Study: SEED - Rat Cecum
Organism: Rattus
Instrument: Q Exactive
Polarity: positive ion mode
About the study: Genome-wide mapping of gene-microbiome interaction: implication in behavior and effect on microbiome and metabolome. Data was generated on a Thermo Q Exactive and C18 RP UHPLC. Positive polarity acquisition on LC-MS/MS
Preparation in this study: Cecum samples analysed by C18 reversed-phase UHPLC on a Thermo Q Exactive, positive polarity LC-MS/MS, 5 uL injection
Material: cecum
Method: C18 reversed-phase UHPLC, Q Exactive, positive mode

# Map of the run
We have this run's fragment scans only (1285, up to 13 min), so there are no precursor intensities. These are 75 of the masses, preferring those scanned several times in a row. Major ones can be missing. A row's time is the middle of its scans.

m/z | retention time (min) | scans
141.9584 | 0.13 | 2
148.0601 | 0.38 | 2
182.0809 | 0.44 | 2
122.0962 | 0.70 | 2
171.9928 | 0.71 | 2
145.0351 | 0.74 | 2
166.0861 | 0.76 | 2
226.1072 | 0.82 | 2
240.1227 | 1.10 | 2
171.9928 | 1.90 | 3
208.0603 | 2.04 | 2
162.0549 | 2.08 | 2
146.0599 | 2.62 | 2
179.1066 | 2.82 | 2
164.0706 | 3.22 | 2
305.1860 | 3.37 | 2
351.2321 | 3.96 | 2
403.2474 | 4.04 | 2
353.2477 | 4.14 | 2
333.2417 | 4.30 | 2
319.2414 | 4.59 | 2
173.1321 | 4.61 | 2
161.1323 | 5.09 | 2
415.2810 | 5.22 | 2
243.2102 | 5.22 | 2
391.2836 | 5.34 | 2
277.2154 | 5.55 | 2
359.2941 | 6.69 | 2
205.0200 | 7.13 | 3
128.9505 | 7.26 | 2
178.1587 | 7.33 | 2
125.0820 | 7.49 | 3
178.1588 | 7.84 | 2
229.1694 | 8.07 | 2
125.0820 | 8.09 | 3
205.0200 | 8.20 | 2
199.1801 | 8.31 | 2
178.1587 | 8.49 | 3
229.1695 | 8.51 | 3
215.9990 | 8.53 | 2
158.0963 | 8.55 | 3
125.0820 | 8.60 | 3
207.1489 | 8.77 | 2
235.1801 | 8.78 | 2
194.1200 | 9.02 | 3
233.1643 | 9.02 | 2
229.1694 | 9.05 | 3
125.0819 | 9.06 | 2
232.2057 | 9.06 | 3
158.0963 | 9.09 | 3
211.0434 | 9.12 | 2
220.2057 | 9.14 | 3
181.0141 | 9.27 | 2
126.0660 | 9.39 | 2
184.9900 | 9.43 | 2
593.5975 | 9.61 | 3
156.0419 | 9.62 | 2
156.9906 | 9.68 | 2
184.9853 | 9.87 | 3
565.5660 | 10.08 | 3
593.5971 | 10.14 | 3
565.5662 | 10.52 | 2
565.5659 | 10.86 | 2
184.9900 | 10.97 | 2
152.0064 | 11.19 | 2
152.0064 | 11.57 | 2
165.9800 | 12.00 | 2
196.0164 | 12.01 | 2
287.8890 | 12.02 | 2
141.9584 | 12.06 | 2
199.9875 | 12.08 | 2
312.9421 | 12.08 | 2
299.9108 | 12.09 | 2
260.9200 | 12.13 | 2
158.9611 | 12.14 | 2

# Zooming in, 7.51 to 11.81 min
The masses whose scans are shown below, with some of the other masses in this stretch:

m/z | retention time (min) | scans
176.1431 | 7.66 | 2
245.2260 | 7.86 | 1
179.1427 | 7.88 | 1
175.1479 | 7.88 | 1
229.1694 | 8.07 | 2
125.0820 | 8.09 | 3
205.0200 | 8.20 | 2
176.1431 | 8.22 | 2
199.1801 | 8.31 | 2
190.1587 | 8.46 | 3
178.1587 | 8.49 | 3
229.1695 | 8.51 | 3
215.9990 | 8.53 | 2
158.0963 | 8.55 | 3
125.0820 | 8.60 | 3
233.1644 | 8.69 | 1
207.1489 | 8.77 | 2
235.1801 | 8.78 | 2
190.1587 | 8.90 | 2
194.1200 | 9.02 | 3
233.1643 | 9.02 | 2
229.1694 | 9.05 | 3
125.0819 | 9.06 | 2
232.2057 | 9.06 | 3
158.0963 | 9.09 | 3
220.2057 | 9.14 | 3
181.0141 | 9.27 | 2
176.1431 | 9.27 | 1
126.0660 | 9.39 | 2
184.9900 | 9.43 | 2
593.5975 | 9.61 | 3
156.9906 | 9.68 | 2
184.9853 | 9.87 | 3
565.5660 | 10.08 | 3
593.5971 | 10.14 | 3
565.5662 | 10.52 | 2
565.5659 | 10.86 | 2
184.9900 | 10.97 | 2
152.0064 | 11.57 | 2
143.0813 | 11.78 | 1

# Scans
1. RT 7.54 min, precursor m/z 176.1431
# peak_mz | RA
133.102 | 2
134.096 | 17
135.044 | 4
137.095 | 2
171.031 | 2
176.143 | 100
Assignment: The ion is C12H18N+.
Annotated peaks: 176.143: C12H18N+ (precursor) | 134.096: C9H12N+ (loss of C3H6)

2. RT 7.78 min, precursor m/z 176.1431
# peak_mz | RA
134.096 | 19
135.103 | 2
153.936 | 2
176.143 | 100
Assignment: The ion is C12H18N+.
Annotated peaks: 176.143: C12H18N+ (precursor) | 134.096: C9H12N+ (loss of C3H6)

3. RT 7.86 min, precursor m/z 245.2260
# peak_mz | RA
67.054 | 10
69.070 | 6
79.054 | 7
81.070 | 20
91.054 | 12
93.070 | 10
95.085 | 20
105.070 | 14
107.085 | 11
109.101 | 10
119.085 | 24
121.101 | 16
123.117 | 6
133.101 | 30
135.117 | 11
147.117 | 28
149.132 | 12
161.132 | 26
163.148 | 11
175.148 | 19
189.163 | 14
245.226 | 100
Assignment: The ion is C18H29+.
Annotated peaks: 245.226: C18H29+ (precursor) | 189.163: C14H21+ (loss of C4H8) | 175.148: C13H19+ (loss of C5H10) | 163.148: C12H19+ (loss of C6H10) | 161.132: C12H17+ (loss of C6H12) | 149.132: C11H17+ (loss of C7H12) | 147.117: C11H15+ (loss of C7H14) | 135.117: C10H15+ | 133.101: C10H13+ | 123.117: C9H15+ | 121.101: C9H13+ | 119.085: C9H11+ | 109.101: C8H13+ | 107.085: C8H11+ | 105.070: C8H9+ | 95.085: C7H11+ | 93.070: C7H9+ | 91.054: C7H7+ | 81.070: C6H9+ | 79.054: C6H7+ | 69.070: C5H9+ | 67.054: C5H7+

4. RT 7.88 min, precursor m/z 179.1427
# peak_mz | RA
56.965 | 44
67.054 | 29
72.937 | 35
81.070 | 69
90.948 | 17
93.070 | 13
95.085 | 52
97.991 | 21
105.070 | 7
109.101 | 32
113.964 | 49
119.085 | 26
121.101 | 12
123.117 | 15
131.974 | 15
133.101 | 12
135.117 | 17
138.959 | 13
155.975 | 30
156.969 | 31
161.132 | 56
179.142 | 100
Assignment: The ion is C12H19O+.
Annotated peaks: 179.142: C12H19O+ (precursor) | 161.132: C12H17+ (loss of H2O) | 135.117: C10H15+ (loss of C2H4O) | 133.101: C10H13+ (loss of C2H6O) | 123.117: C9H15+ (loss of C3H4O) | 121.101: C9H13+ (loss of C3H6O) | 119.085: C9H11+ (loss of C3H8O) | 109.101: C8H13+ (loss of C4H6O) | 105.070: C8H9+ (loss of C4H10O) | 95.085: C7H11+ (loss of C5H8O) | 93.070: C7H9+ (loss of C5H10O) | 81.070: C6H9+ (loss of C6H10O) | 67.054: C5H7+

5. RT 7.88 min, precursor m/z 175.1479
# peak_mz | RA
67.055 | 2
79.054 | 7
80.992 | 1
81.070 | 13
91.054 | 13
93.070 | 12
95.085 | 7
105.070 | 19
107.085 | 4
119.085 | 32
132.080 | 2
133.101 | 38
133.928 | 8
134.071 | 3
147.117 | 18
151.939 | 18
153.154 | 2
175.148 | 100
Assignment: The ion is C13H19+.
Annotated peaks: 175.148: C13H19+ (precursor) | 147.117: C11H15+ (loss of C2H4) | 133.101: C10H13+ (loss of C3H6) | 119.085: C9H11+ (loss of C4H8) | 107.085: C8H11+ (loss of C5H8) | 105.070: C8H9+ (loss of C5H10) | 95.085: C7H11+ (loss of C6H8) | 93.070: C7H9+ (loss of C6H10) | 91.054: C7H7+ (loss of C6H12) | 81.070: C6H9+ (loss of C7H10) | 79.054: C6H7+ (loss of C7H12) | 67.055: C5H7+

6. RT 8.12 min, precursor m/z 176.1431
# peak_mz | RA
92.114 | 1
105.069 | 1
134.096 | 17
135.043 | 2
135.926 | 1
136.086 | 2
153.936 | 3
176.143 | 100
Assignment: The ion is C12H18N+.
Annotated peaks: 176.143: C12H18N+ (precursor) | 134.096: C9H12N+ (loss of C3H6) | 105.069: C8H9+ (loss of C4H9N)

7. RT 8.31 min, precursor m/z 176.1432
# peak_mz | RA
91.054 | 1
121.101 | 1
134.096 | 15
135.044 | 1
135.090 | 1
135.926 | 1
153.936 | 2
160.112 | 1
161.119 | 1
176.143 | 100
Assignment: The ion is C12H18N+.
Annotated peaks: 176.143: C12H18N+ (precursor) | 160.112: C11H14N+ (loss of CH4) | 134.096: C9H12N+ (loss of C3H6) | 121.101: C9H13+ (loss of C3H5N) | 91.054: C7H7+ (loss of C5H11N)

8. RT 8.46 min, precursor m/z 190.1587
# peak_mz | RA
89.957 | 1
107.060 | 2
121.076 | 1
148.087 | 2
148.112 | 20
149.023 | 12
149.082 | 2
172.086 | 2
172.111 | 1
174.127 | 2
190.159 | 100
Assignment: The ion is C13H20N+.
Candidates for C13H19N [M+H]+, with the chance of each: 3,3-dimethyl-6-propan-2-yl-1,2-dihydroindole, CC(C)c1ccc2c(c1)NCC2(C)C, p=0.04 | 2-methyl-8-propan-2-yl-1,2,3,4-tetrahydroquinoline, CC1CCc2cccc(C(C)C)c2N1, p=0.04 | 3,3-dimethyl-7-propan-2-yl-1,2-dihydroindole, CC(C)c1cccc2c1NCC2(C)C, p=0.04 | not listed, p=0.88
Annotated peaks: 190.159: C13H20N+ (precursor) | 174.127: C12H16N+ (loss of CH4) | 148.112: C10H14N+ (loss of C3H6)

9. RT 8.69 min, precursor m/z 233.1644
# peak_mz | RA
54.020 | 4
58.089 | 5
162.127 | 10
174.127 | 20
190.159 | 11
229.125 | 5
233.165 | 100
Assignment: The ion is C14H21N2O+.
Annotated peaks: 233.165: C14H21N2O+ (precursor) | 190.159: C13H20N+ (loss of HNCO) | 174.127: C12H16N+ (loss of C2H5NO) | 162.127: C11H16N+ (loss of C3H5NO)

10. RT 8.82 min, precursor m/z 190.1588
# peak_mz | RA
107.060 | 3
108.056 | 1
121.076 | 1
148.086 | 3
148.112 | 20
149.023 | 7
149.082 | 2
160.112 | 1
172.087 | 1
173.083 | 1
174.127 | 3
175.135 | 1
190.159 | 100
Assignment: The ion is C13H20N+.
Candidates for C13H19N [M+H]+, with the chance of each: 3,3-dimethyl-6-propan-2-yl-1,2-dihydroindole, CC(C)c1ccc2c(c1)NCC2(C)C, p=0.04 | 2-methyl-8-propan-2-yl-1,2,3,4-tetrahydroquinoline, CC1CCc2cccc(C(C)C)c2N1, p=0.04 | 3,3-dimethyl-7-propan-2-yl-1,2-dihydroindole, CC(C)c1cccc2c1NCC2(C)C, p=0.04 | not listed, p=0.88
Annotated peaks: 190.159: C13H20N+ (precursor) | 174.127: C12H16N+ (loss of CH4) | 160.112: C11H14N+ (loss of C2H6) | 148.112: C10H14N+ (loss of C3H6)

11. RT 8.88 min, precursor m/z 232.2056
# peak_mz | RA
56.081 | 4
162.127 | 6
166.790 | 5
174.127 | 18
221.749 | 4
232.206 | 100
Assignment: The ion is C16H26N+.
Annotated peaks: 232.206: C16H26N+ (precursor) | 174.127: C12H16N+ (loss of C4H10) | 162.127: C11H16N+ (loss of C5H10)

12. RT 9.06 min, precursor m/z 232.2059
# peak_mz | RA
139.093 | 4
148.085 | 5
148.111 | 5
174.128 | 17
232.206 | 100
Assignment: The ion is C16H26N+.
Annotated peaks: 232.206: C16H26N+ (precursor) | 174.128: C12H16N+ (loss of C4H10) | 148.111: C10H14N+ (loss of C6H12)

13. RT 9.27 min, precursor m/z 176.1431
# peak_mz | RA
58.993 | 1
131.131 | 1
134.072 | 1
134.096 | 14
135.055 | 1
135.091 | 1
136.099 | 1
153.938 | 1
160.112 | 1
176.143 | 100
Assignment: The ion is C12H18N+.
Annotated peaks: 176.143: C12H18N+ (precursor) | 160.112: C11H14N+ (loss of CH4) | 134.096: C9H12N+ (loss of C3H6)

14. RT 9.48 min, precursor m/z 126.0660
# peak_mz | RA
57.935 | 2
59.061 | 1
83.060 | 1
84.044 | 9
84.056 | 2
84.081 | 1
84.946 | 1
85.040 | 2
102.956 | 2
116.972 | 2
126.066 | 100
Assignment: Ion C5H8N3O+, likely [M+H]+ of C5H7N3O; structure open.
Candidates for C5H7N3O [M+H]+, with the chance of each: 2-amino-4-hydroxy-6-methylpyrimidine, Cc1cc(O)nc(N)n1, p=0.48 | not listed, p=0.52
Annotated peaks: 126.066: C5H8N3O+ (precursor) | 85.040: C3H5N2O+ (loss of C2H3N) | 84.056: C3H6N3+ (loss of C2H2O) | 84.044: C4H6NO+ (loss of CH2N2) | 83.060: C4H7N2+ (loss of HNCO) | 59.061: C2H7N2+ (loss of C3HNO)

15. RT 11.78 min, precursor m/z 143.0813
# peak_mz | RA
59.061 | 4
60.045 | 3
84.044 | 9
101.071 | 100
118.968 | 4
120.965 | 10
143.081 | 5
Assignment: Ion C6H11N2O2+, likely [M+H]+ of C6H10N2O2; structure open.
Candidates for C6H10N2O2 [M+H]+, with the chance of each: N-[(Z)-2-acetamidoethenyl]acetamide, CC(=O)NC=CNC(C)=O, p=0.22 | CC(=O)N=C(C)NC(C)=O (in silico), p=0.09 | not listed, p=0.69
Annotated peaks: 143.081: C6H11N2O2+ (precursor) | 101.071: C4H9N2O+ (loss of C2H2O) | 84.044: C4H6NO+ (loss of C2H5NO)

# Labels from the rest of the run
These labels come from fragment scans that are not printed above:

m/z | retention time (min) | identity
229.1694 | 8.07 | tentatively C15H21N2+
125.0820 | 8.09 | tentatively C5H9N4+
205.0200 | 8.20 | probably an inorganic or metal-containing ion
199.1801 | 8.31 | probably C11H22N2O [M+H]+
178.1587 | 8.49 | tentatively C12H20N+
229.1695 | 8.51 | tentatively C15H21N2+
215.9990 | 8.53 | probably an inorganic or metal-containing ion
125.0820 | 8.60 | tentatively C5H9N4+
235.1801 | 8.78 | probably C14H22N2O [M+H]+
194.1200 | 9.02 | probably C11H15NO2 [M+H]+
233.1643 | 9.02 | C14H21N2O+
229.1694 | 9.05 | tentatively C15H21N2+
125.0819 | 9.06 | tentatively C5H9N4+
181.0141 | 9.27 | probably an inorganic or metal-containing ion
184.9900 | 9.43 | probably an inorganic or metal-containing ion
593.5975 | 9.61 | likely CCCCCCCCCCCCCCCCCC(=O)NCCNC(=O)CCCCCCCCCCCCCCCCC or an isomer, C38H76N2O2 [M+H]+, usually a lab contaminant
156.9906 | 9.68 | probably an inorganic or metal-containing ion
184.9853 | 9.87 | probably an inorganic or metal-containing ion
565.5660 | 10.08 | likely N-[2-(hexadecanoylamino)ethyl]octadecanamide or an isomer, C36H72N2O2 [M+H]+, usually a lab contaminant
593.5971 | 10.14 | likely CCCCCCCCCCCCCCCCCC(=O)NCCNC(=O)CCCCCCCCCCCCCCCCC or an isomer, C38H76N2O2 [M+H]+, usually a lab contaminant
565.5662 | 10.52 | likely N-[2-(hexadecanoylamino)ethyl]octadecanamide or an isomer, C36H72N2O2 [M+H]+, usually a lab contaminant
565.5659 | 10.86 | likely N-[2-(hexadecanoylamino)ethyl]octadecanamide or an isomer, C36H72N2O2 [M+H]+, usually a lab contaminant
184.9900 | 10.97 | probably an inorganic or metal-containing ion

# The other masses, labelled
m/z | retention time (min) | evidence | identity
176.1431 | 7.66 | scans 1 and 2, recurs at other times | C12H18N+ (perhaps background, or a peak's tail)
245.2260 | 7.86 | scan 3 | C18H29+
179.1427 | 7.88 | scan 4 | C12H19O+
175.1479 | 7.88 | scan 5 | C13H19+
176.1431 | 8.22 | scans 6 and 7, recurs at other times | C12H18N+ (perhaps background, or a peak's tail)
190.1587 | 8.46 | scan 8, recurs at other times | C13H20N+ (perhaps background, or a peak's tail)
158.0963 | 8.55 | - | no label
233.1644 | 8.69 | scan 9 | C14H21N2O+
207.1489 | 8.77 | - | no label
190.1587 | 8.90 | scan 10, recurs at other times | C13H20N+ (perhaps background, or a peak's tail)
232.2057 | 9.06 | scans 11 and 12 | C16H26N+
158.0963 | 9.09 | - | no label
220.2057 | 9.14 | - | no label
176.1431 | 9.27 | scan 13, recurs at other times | C12H18N+ (perhaps background, or a peak's tail)
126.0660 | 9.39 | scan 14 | probably C5H7N3O [M+H]+
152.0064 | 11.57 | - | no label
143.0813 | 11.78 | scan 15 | probably C6H10N2O2 [M+H]+